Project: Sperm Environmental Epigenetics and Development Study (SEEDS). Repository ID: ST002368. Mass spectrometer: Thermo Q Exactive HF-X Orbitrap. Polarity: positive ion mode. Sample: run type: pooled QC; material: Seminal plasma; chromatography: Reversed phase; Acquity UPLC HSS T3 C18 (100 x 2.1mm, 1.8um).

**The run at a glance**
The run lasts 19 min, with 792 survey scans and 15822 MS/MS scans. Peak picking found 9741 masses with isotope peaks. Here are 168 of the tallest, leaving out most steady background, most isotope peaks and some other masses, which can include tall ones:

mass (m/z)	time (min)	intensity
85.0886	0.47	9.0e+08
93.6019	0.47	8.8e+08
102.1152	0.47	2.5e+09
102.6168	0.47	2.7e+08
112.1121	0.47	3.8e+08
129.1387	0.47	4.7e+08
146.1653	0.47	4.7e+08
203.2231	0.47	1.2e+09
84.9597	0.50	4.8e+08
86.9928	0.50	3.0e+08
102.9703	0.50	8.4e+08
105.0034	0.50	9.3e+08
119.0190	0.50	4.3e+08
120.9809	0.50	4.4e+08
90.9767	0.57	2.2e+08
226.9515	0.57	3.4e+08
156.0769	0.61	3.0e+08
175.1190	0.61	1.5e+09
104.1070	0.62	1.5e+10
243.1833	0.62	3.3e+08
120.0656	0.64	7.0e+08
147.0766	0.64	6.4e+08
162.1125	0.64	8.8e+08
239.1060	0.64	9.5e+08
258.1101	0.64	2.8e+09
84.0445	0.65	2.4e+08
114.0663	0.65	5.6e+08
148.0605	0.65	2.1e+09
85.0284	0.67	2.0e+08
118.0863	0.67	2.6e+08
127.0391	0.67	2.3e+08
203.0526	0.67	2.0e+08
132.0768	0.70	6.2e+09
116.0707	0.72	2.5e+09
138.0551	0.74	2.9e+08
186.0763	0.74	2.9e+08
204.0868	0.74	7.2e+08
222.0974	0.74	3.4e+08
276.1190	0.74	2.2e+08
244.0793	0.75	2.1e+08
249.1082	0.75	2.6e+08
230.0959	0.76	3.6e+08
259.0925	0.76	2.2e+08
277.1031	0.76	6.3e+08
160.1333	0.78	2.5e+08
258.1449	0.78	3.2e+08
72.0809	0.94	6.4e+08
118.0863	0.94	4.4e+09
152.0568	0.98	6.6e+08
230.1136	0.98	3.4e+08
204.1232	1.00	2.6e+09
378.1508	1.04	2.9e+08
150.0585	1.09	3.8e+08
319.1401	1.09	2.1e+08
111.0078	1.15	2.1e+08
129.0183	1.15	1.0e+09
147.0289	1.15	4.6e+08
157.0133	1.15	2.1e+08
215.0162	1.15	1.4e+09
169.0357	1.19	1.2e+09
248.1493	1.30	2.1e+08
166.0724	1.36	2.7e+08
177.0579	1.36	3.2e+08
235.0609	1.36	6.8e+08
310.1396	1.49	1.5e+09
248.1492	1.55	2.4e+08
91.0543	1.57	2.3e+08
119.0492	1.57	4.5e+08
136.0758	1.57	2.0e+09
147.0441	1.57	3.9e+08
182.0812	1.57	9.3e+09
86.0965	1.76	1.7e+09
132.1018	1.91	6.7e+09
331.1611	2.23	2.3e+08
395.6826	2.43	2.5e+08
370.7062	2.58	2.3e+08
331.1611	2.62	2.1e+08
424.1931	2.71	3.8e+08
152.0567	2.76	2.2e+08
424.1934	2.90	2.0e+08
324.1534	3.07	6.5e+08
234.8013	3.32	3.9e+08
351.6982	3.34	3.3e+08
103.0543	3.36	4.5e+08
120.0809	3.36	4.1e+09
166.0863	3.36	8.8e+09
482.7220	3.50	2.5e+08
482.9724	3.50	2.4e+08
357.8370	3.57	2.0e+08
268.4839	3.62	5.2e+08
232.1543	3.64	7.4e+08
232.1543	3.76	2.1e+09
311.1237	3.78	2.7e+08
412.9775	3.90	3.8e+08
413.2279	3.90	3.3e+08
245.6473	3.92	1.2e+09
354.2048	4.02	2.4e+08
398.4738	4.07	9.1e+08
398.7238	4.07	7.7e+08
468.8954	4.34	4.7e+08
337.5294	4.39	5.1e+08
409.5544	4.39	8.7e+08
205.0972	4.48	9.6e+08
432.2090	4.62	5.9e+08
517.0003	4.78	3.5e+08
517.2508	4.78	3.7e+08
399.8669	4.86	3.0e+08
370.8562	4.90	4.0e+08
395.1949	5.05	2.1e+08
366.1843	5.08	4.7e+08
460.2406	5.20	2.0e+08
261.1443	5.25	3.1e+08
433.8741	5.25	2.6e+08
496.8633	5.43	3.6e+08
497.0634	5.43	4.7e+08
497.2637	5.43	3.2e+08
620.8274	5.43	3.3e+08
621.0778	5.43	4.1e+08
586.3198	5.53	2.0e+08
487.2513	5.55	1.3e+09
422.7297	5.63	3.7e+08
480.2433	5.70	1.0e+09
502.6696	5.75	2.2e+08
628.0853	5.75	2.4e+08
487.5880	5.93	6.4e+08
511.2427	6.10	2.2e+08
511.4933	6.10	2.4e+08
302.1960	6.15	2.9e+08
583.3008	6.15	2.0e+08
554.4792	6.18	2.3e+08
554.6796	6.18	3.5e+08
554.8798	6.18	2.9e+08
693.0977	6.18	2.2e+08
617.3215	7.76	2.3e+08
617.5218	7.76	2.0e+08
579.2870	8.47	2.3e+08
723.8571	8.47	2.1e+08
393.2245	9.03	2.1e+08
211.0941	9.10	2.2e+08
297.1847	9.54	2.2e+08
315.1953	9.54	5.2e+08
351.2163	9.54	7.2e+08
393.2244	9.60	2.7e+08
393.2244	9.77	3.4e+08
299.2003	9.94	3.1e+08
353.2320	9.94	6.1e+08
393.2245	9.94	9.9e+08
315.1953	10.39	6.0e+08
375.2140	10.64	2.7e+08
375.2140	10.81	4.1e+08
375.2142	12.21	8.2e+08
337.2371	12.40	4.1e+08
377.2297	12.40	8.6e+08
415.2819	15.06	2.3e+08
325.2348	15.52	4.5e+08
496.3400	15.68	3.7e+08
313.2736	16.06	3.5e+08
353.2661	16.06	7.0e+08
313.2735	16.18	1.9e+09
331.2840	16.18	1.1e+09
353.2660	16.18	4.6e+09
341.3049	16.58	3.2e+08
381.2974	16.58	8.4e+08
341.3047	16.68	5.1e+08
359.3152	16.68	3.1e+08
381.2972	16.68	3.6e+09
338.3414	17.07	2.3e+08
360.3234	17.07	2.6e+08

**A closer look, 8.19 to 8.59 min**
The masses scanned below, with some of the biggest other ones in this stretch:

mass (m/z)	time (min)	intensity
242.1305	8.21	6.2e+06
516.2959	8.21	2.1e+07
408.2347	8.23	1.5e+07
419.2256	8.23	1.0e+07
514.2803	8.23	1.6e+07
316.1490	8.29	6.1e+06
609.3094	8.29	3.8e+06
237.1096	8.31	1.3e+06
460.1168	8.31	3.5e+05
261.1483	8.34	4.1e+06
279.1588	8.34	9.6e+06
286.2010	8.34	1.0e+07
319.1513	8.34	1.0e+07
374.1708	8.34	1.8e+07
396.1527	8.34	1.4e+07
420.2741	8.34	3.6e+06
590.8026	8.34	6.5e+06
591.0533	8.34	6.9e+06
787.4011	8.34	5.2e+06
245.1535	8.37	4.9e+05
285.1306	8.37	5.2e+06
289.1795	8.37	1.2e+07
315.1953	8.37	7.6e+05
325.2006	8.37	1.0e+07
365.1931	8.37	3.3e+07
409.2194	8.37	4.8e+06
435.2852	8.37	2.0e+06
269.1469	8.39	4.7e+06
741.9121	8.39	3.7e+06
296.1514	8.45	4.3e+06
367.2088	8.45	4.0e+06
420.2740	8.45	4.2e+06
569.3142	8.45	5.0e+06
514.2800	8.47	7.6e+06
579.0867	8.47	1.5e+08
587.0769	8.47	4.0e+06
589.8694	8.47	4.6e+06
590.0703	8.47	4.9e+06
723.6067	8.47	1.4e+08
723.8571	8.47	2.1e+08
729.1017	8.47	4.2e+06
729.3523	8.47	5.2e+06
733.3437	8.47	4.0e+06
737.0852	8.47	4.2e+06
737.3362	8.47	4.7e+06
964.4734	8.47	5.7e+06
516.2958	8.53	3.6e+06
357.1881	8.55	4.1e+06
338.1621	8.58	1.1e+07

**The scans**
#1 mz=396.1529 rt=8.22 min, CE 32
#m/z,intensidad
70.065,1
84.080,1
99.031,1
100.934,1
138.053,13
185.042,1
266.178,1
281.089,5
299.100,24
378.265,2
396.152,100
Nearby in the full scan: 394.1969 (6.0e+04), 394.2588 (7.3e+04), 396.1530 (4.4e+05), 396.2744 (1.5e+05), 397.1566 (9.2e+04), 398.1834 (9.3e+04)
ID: Likely formula C19H23N3O5 ([M+Na]+, ion C19H23N3NaO5+).
Peak assignments:
  m/z 396.152 C19H23N3NaO5+ (precursor)
  m/z 299.100 C14H16N2NaO4+ (C5H7NO lost)
  m/z 138.053 C5H9NNaO2+
  m/z 70.065 C4H8N+
Possible structures for C19H23N3O5 [M+Na]+ (probability):
  O=C1CCC(C(=O)NC(Cc2ccccc2)C(=O)N2CCCC2C(=O)O)N1 (48%)
  CC(C)CC(C(=O)N1CCCC1C(=O)O)n1c(O)nc2ccccc2c1=O (5%)
  other (47%)

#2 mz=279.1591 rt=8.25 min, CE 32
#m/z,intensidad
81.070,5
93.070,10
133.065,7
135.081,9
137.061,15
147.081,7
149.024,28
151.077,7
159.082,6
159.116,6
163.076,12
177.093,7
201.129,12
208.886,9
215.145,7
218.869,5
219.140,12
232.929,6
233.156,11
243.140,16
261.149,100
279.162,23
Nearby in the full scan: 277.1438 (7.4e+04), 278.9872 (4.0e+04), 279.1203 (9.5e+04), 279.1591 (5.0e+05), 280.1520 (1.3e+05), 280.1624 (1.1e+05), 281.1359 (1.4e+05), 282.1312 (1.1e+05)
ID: The ion is C16H23O4+.
Peak assignments:
  m/z 279.162 C16H23O4+ (precursor)
  m/z 261.149 C16H21O3+ (H2O lost)
  m/z 163.076 C10H11O2+
  m/z 159.116 C12H15+
  m/z 149.024 C8H5O3+
  m/z 147.081 C10H11O+
  m/z 135.081 C9H11O+
  m/z 133.065 C9H9O+
  m/z 93.070 C7H9+
  m/z 81.070 C6H9+

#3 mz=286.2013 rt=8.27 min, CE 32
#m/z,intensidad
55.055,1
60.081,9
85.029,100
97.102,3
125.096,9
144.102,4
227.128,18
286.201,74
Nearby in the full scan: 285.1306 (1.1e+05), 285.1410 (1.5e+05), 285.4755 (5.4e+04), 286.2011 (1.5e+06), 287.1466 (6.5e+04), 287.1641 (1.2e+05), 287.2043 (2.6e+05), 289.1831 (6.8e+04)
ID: The ion is C15H28NO4+. Class: Fatty Acyls.
Peak assignments:
  m/z 286.201 C15H28NO4+ (precursor)
  m/z 227.128 C12H19O4+ (C3H9N lost)
  m/z 125.096 C8H13O+
  m/z 85.029 C4H5O2+
  m/z 60.081 C3H10N+

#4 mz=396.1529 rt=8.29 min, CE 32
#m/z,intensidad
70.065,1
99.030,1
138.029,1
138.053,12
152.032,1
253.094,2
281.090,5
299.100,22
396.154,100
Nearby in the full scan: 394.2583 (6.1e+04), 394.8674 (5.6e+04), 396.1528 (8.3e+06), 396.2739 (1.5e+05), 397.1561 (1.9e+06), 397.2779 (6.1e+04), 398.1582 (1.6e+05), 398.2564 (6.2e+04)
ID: Likely formula C19H23N3O5 ([M+Na]+, ion C19H23N3NaO5+).
Peak assignments:
  m/z 396.154 C19H23N3NaO5+ (precursor)
  m/z 299.100 C14H16N2NaO4+ (C5H7NO lost)
  m/z 281.090 C14H14N2NaO3+
  m/z 253.094 C13H14N2NaO2+
  m/z 138.053 C5H9NNaO2+
Possible structures for C19H23N3O5 [M+Na]+ (probability):
  O=C1CCC(C(=O)NC(Cc2ccccc2)C(=O)N2CCCC2C(=O)O)N1 (48%)
  CC(C)CC(C(=O)N1CCCC1C(=O)O)n1c(O)nc2ccccc2c1=O (5%)
  other (47%)

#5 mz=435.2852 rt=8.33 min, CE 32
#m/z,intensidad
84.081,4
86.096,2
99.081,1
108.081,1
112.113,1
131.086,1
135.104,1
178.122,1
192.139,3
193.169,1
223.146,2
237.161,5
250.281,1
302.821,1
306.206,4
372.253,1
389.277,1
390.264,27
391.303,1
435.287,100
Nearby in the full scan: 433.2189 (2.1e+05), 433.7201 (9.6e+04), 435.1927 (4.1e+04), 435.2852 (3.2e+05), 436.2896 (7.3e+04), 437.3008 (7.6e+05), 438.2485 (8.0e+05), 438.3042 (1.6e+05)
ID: Tentative composition C24H39N2O5+.
Peak assignments:
  m/z 435.287 C24H39N2O5+ (precursor)
  m/z 390.264 C23H36NO4+ (CH3NO lost)
  m/z 306.206 C18H28NO3+
  m/z 237.161 C13H21N2O2+
  m/z 192.139 C12H18NO+
  m/z 178.122 C11H16NO+
  m/z 131.086 C10H11+
  m/z 108.081 C7H10N+
  m/z 86.096 C5H12N+
  m/z 84.081 C5H10N+

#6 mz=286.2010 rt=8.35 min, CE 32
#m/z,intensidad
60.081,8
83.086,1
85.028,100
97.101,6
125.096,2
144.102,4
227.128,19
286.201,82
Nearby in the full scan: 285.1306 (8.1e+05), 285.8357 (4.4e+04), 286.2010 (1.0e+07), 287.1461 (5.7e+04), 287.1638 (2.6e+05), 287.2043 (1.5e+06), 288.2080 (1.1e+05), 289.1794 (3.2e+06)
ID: The ion is C15H28NO4+. Class: Fatty Acyls.
Peak assignments:
  m/z 286.201 C15H28NO4+ (precursor)
  m/z 227.128 C12H19O4+ (C3H9N lost)
  m/z 97.101 C7H13+
  m/z 85.028 C4H5O2+
  m/z 60.081 C3H10N+

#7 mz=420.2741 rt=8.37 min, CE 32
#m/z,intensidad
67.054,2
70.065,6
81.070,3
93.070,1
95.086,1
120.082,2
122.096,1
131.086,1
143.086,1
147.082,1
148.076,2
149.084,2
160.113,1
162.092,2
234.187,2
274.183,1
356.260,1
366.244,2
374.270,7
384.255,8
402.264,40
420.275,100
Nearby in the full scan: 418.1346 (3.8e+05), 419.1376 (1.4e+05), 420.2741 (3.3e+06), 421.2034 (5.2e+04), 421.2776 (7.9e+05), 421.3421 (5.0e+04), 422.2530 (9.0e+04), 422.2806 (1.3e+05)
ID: Likely formula C24H37NO5 ([M+H]+, ion C24H38NO5+).
Peak assignments:
  m/z 420.275 C24H38NO5+ (precursor)
  m/z 402.264 C24H36NO4+ (H2O lost)
  m/z 374.270 C23H36NO3+ (CH2O2 lost)
  m/z 366.244 C24H32NO2+ (3 H2O lost)
  m/z 148.076 C9H10NO+
  m/z 120.082 C8H10N+
  m/z 81.070 C6H9+
  m/z 70.065 C4H8N+
  m/z 67.054 C5H7+
Possible structures for C24H37NO5 [M+H]+ (probability):
  Aspochalasin E, CC1=CC2C=C(C)C(C)C3C(CC(C)C)NC(=O)C23C(=O)CC(O)C(O)C(O)CC1 (15%)
  other (85%)

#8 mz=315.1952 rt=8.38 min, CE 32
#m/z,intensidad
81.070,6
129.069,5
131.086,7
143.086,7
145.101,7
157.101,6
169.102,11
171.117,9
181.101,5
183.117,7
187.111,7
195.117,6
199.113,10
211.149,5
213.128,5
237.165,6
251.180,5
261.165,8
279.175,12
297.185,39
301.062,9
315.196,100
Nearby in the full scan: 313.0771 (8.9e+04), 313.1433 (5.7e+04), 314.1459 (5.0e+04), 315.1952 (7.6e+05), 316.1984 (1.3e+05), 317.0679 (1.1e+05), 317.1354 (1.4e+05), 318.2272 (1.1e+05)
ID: The ion is C20H27O3+.
Peak assignments:
  m/z 315.196 C20H27O3+ (precursor)
  m/z 297.185 C20H25O2+ (H2O lost)
  m/z 279.175 C20H23O+ (2 H2O lost)
  m/z 261.165 C20H21+ (3 H2O lost)
  m/z 251.180 C19H23+ (CH2O2 + H2O lost)
  m/z 213.128 C15H17O+
  m/z 211.149 C16H19+
  m/z 199.113 C14H15O+
  m/z 195.117 C15H15+
  m/z 187.111 C13H15O+
  m/z 183.117 C14H15+
  m/z 181.101 C14H13+
  m/z 171.117 C13H15+
  m/z 157.101 C12H13+
  m/z 145.101 C11H13+
  m/z 143.086 C11H11+
  m/z 131.086 C10H11+
  m/z 129.069 C10H9+
  m/z 81.070 C6H9+

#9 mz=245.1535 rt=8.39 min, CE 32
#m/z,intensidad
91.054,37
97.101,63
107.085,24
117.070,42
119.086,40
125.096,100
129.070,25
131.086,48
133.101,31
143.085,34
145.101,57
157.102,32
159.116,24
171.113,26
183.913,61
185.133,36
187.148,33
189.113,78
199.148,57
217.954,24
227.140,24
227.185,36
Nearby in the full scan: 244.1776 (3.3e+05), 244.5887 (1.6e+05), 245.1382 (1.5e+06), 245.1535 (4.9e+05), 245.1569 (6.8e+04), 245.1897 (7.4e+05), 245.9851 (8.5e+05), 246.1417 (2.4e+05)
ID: Neutral losses: CH2O2 to 199.148, C2H4O2 to 185.133. By mass alone: 159.116 C12H15+, 145.101 C11H13+, 143.085 C11H11+, 133.101 C10H13+, 131.086 C10H11+, 129.070 C10H9+, 125.096 C8H13O+, 119.086 C9H11+, 117.070 C9H9+, 107.085 C8H11+, 97.101 C7H13+, 91.054 C7H7+. The spectrum may be mixed.

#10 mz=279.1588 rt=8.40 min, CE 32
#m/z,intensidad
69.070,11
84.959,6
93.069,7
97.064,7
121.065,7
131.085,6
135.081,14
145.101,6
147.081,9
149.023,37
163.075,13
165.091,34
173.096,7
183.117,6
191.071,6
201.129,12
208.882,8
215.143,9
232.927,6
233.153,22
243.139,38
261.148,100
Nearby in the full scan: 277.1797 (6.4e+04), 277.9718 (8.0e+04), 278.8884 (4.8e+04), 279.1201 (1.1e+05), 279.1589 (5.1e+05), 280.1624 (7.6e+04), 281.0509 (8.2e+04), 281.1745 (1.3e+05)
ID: Likely formula C16H22O4 ([M+H]+, ion C16H23O4+).
Peak assignments:
  m/z 261.148 C16H21O3+ (H2O lost)
  m/z 243.139 C16H19O2+ (2 H2O lost)
  m/z 233.153 C15H21O2+ (CH2O2 lost)
  m/z 215.143 C15H19O+ (CH2O2 + H2O lost)
  m/z 201.129 C14H17O+ (C2H6O3 lost)
  m/z 191.071 C11H11O3+ (C5H12O lost)
  m/z 183.117 C14H15+
  m/z 173.096 C12H13O+
  m/z 165.091 C10H13O2+
  m/z 163.075 C10H11O2+
  m/z 149.023 C8H5O3+
  m/z 147.081 C10H11O+
  m/z 145.101 C11H13+
  m/z 135.081 C9H11O+
  m/z 131.085 C10H11+
  m/z 121.065 C8H9O+
  m/z 97.064 C6H9O+
  m/z 93.069 C7H9+
  m/z 69.070 C5H9+

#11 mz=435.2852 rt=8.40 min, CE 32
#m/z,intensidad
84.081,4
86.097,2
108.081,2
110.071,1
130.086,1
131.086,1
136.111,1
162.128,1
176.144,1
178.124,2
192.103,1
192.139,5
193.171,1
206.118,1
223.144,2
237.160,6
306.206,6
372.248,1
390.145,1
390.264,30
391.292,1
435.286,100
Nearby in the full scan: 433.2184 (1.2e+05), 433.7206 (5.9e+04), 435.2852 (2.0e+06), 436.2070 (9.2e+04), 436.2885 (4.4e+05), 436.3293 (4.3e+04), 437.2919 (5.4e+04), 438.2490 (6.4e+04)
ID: Tentative composition C24H39N2O5+.
Peak assignments:
  m/z 435.286 C24H39N2O5+ (precursor)
  m/z 390.264 C23H36NO4+ (CH3NO lost)
  m/z 306.206 C18H28NO3+
  m/z 237.160 C13H21N2O2+
  m/z 223.144 C12H19N2O2+
  m/z 192.139 C12H18NO+
  m/z 178.124 C11H16NO+
  m/z 108.081 C7H10N+
  m/z 86.097 C5H12N+
  m/z 84.081 C5H10N+

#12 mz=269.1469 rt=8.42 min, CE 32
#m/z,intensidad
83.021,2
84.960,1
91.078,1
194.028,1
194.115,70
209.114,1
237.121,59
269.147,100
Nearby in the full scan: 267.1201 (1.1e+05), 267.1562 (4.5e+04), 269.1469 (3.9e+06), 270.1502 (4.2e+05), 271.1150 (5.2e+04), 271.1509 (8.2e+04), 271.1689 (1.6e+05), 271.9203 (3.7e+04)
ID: Neutral losses: CH4O to 237.121, C2H5NO2 to 194.115. Ranked ion formulas (unconfirmed): C11H22N2NaO4+ 0.10.

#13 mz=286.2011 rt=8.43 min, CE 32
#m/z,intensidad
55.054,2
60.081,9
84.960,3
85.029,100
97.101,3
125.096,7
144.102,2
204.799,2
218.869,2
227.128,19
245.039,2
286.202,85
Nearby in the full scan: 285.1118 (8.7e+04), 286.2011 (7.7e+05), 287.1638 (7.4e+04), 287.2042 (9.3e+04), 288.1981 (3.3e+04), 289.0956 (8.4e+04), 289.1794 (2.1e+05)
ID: The ion is C15H28NO4+. Class: Fatty Acyls.
Peak assignments:
  m/z 286.202 C15H28NO4+ (precursor)
  m/z 227.128 C12H19O4+ (C3H9N lost)
  m/z 125.096 C8H13O+
  m/z 85.029 C4H5O2+
  m/z 60.081 C3H10N+

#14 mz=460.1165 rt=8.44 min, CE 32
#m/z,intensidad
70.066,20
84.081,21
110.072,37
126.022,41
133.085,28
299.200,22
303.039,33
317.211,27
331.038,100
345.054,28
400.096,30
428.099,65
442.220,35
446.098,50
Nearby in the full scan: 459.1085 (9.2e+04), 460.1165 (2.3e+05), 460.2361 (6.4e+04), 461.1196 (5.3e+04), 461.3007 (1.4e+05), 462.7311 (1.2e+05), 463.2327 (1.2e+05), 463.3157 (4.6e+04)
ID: Neutral losses: C2H4O2 to 400.096. By mass alone: 84.081 C5H10N+, 70.066 C4H8N+.

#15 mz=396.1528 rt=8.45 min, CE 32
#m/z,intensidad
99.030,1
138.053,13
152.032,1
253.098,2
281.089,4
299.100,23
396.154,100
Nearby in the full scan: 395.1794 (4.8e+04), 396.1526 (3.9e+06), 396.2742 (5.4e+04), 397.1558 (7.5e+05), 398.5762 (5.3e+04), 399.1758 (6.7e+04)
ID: Likely formula C19H23N3O5 ([M+Na]+, ion C19H23N3NaO5+).
Peak assignments:
  m/z 396.154 C19H23N3NaO5+ (precursor)
  m/z 299.100 C14H16N2NaO4+ (C5H7NO lost)
  m/z 281.089 C14H14N2NaO3+
  m/z 253.098 C15H13N2O2+
  m/z 152.032 C5H7NNaO3+
  m/z 138.053 C5H9NNaO2+
Possible structures for C19H23N3O5 [M+Na]+ (probability):
  O=C1CCC(C(=O)NC(Cc2ccccc2)C(=O)N2CCCC2C(=O)O)N1 (48%)
  CC(C)CC(C(=O)N1CCCC1C(=O)O)n1c(O)nc2ccccc2c1=O (5%)
  other (47%)

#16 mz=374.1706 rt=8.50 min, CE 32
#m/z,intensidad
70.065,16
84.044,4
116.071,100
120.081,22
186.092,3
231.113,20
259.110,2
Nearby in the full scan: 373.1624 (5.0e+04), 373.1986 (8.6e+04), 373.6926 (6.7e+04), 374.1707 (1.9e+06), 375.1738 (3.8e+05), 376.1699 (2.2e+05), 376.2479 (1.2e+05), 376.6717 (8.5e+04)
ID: This mass peaks at the same time as that of scan 1, and the two masses fit one molecule, C19H23N3O5, as [M+Na]+ there and [M+H]+ here. [M+H]+ of C19H23N3O5; a weak lead is O=C1CCC(C(=O)NC(Cc2ccccc2)C(=O)N2CCCC2C(=O)O)N1 or something close to it.
Peak assignments:
  m/z 231.113 C13H15N2O2+
  m/z 120.081 C8H10N+
  m/z 116.071 C5H10NO2+
  m/z 84.044 C4H6NO+
  m/z 70.065 C4H8N+

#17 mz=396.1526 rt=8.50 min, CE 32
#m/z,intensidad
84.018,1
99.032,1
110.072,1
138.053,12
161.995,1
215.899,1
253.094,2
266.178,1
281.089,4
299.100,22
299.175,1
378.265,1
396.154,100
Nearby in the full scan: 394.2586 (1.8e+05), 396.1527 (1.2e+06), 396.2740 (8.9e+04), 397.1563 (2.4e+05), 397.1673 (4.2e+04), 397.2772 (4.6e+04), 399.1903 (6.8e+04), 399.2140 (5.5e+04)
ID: Comes out with scan 16, and together they fit one molecule, C19H23N3O5, as [M+H]+ there and [M+Na]+ here. That would make the ion C19H23N3NaO5+.
Peak assignments:
  m/z 396.154 C19H23N3NaO5+ (precursor)
  m/z 299.175 C18H23N2O2+ (CNNaO3 lost)
  m/z 299.100 C14H16N2NaO4+ (C5H7NO lost)
  m/z 253.094 C13H14N2NaO2+
  m/z 138.053 C5H9NNaO2+
  m/z 110.072 C5H8N3+
Possible structures for C19H23N3O5 [M+Na]+ (probability):
  O=C1CCC(C(=O)NC(Cc2ccccc2)C(=O)N2CCCC2C(=O)O)N1 (48%)
  CC(C)CC(C(=O)N1CCCC1C(=O)O)n1c(O)nc2ccccc2c1=O (5%)
  other (47%)

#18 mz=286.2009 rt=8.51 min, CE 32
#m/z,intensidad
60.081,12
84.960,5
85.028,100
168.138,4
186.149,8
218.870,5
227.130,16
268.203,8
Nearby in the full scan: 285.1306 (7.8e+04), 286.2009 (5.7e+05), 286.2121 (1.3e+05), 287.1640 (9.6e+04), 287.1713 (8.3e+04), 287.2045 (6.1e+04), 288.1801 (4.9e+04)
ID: Ranked ion formulas (unconfirmed): C15H28NO4+ 0.68. If C15H28NO4+: peaks explained: 186.149 C10H20NO2+, 168.138 C10H18NO+, 85.028 C4H5O2+, 60.081 C3H10N+.

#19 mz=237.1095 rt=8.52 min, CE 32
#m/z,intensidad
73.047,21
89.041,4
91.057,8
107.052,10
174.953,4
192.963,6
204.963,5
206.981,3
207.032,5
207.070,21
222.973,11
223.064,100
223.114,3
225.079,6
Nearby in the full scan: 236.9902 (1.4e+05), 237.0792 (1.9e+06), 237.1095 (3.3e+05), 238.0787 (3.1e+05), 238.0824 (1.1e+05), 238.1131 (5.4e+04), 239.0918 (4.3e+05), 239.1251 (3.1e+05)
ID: Reads as siloxane background ion. The spectrum may be mixed.

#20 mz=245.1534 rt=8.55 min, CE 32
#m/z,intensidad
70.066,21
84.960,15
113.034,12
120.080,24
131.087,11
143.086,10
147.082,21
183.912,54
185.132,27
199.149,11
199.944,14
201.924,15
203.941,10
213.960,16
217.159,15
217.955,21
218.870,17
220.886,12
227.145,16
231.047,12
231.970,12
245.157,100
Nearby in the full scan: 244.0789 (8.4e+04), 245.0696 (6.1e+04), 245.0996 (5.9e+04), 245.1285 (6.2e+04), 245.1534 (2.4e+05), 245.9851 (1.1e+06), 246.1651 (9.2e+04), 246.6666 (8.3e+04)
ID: Neutral losses: C2H4O2 to 185.132. By mass alone: 143.086 C11H11+, 70.066 C4H8N+. The spectrum may be mixed.

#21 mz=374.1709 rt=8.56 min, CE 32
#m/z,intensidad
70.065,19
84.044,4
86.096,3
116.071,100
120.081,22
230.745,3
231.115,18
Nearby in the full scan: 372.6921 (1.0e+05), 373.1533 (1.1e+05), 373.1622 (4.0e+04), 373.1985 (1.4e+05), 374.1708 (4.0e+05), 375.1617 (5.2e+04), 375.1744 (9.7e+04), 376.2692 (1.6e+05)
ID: This mass peaks at the same time as that of scan 1, and together they fit one molecule, C19H23N3O5, as [M+Na]+ there and [M+H]+ here. [M+H]+ of C19H23N3O5; a weak lead is O=C1CCC(C(=O)NC(Cc2ccccc2)C(=O)N2CCCC2C(=O)O)N1 or something close to it.
Peak assignments:
  m/z 120.081 C8H10N+
  m/z 116.071 C5H10NO2+
  m/z 70.065 C4H8N+

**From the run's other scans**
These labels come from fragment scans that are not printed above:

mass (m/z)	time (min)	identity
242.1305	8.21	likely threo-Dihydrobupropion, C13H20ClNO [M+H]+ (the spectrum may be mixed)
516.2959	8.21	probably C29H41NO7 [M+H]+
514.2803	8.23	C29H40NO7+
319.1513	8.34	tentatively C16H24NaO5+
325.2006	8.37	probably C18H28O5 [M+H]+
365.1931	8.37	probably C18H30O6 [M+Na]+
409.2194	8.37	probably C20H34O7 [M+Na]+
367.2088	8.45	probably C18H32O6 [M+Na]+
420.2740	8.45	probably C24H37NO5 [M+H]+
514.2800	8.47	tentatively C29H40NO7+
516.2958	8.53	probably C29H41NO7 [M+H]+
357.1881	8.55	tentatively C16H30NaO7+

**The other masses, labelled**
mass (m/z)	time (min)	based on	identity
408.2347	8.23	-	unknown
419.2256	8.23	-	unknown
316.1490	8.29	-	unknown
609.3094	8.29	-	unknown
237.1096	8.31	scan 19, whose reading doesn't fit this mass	unknown
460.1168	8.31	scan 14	unknown
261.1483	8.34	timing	probably [M+H-H2O]+ of the molecule that gives 279.1588 (C16H22O4)
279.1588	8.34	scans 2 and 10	probably C16H22O4 [M+H]+
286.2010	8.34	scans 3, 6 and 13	C15H28NO4+
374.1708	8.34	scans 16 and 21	tentatively O=C1CCC(C(=O)NC(Cc2ccccc2)C(=O)N2CCCC2C(=O)O)N1 or an isomer, C19H23N3O5 [M+H]+
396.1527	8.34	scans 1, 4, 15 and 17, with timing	probably [M+Na]+ of the molecule that gives 374.1708 (C19H23N3O5)
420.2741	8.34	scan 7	probably C24H37NO5 [M+H]+
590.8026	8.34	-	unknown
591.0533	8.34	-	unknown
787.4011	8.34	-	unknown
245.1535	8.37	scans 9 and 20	unknown
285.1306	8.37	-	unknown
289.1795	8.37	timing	probably [M+H-2H2O]+ of the molecule that gives 325.2006 (C18H28O5)
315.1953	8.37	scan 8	C20H27O3+
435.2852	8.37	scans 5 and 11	tentatively C24H39N2O5+
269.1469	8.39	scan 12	unknown
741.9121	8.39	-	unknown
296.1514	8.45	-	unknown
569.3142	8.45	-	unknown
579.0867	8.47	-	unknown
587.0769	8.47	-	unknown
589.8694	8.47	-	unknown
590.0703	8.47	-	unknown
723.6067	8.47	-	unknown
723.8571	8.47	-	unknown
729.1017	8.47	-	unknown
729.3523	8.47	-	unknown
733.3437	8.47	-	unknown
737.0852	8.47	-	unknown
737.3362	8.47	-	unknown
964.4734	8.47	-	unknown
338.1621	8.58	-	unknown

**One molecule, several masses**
- At 8.34 min, 2 masses probably come from one molecule, tentatively O=C1CCC(C(=O)NC(Cc2ccccc2)C(=O)N2CCCC2C(=O)O)N1 or an isomer (C19H23N3O5): 374.1708 [M+H]+ and 396.1527 [M+Na]+.
- At 8.34 min, 2 masses probably come from one molecule, C16H22O4: 279.1588 [M+H]+ and 261.1483 [M+H-H2O]+.
- At 8.37 min, 2 masses probably come from one molecule, C18H28O5: 325.2006 [M+H]+ and 289.1795 [M+H-2H2O]+.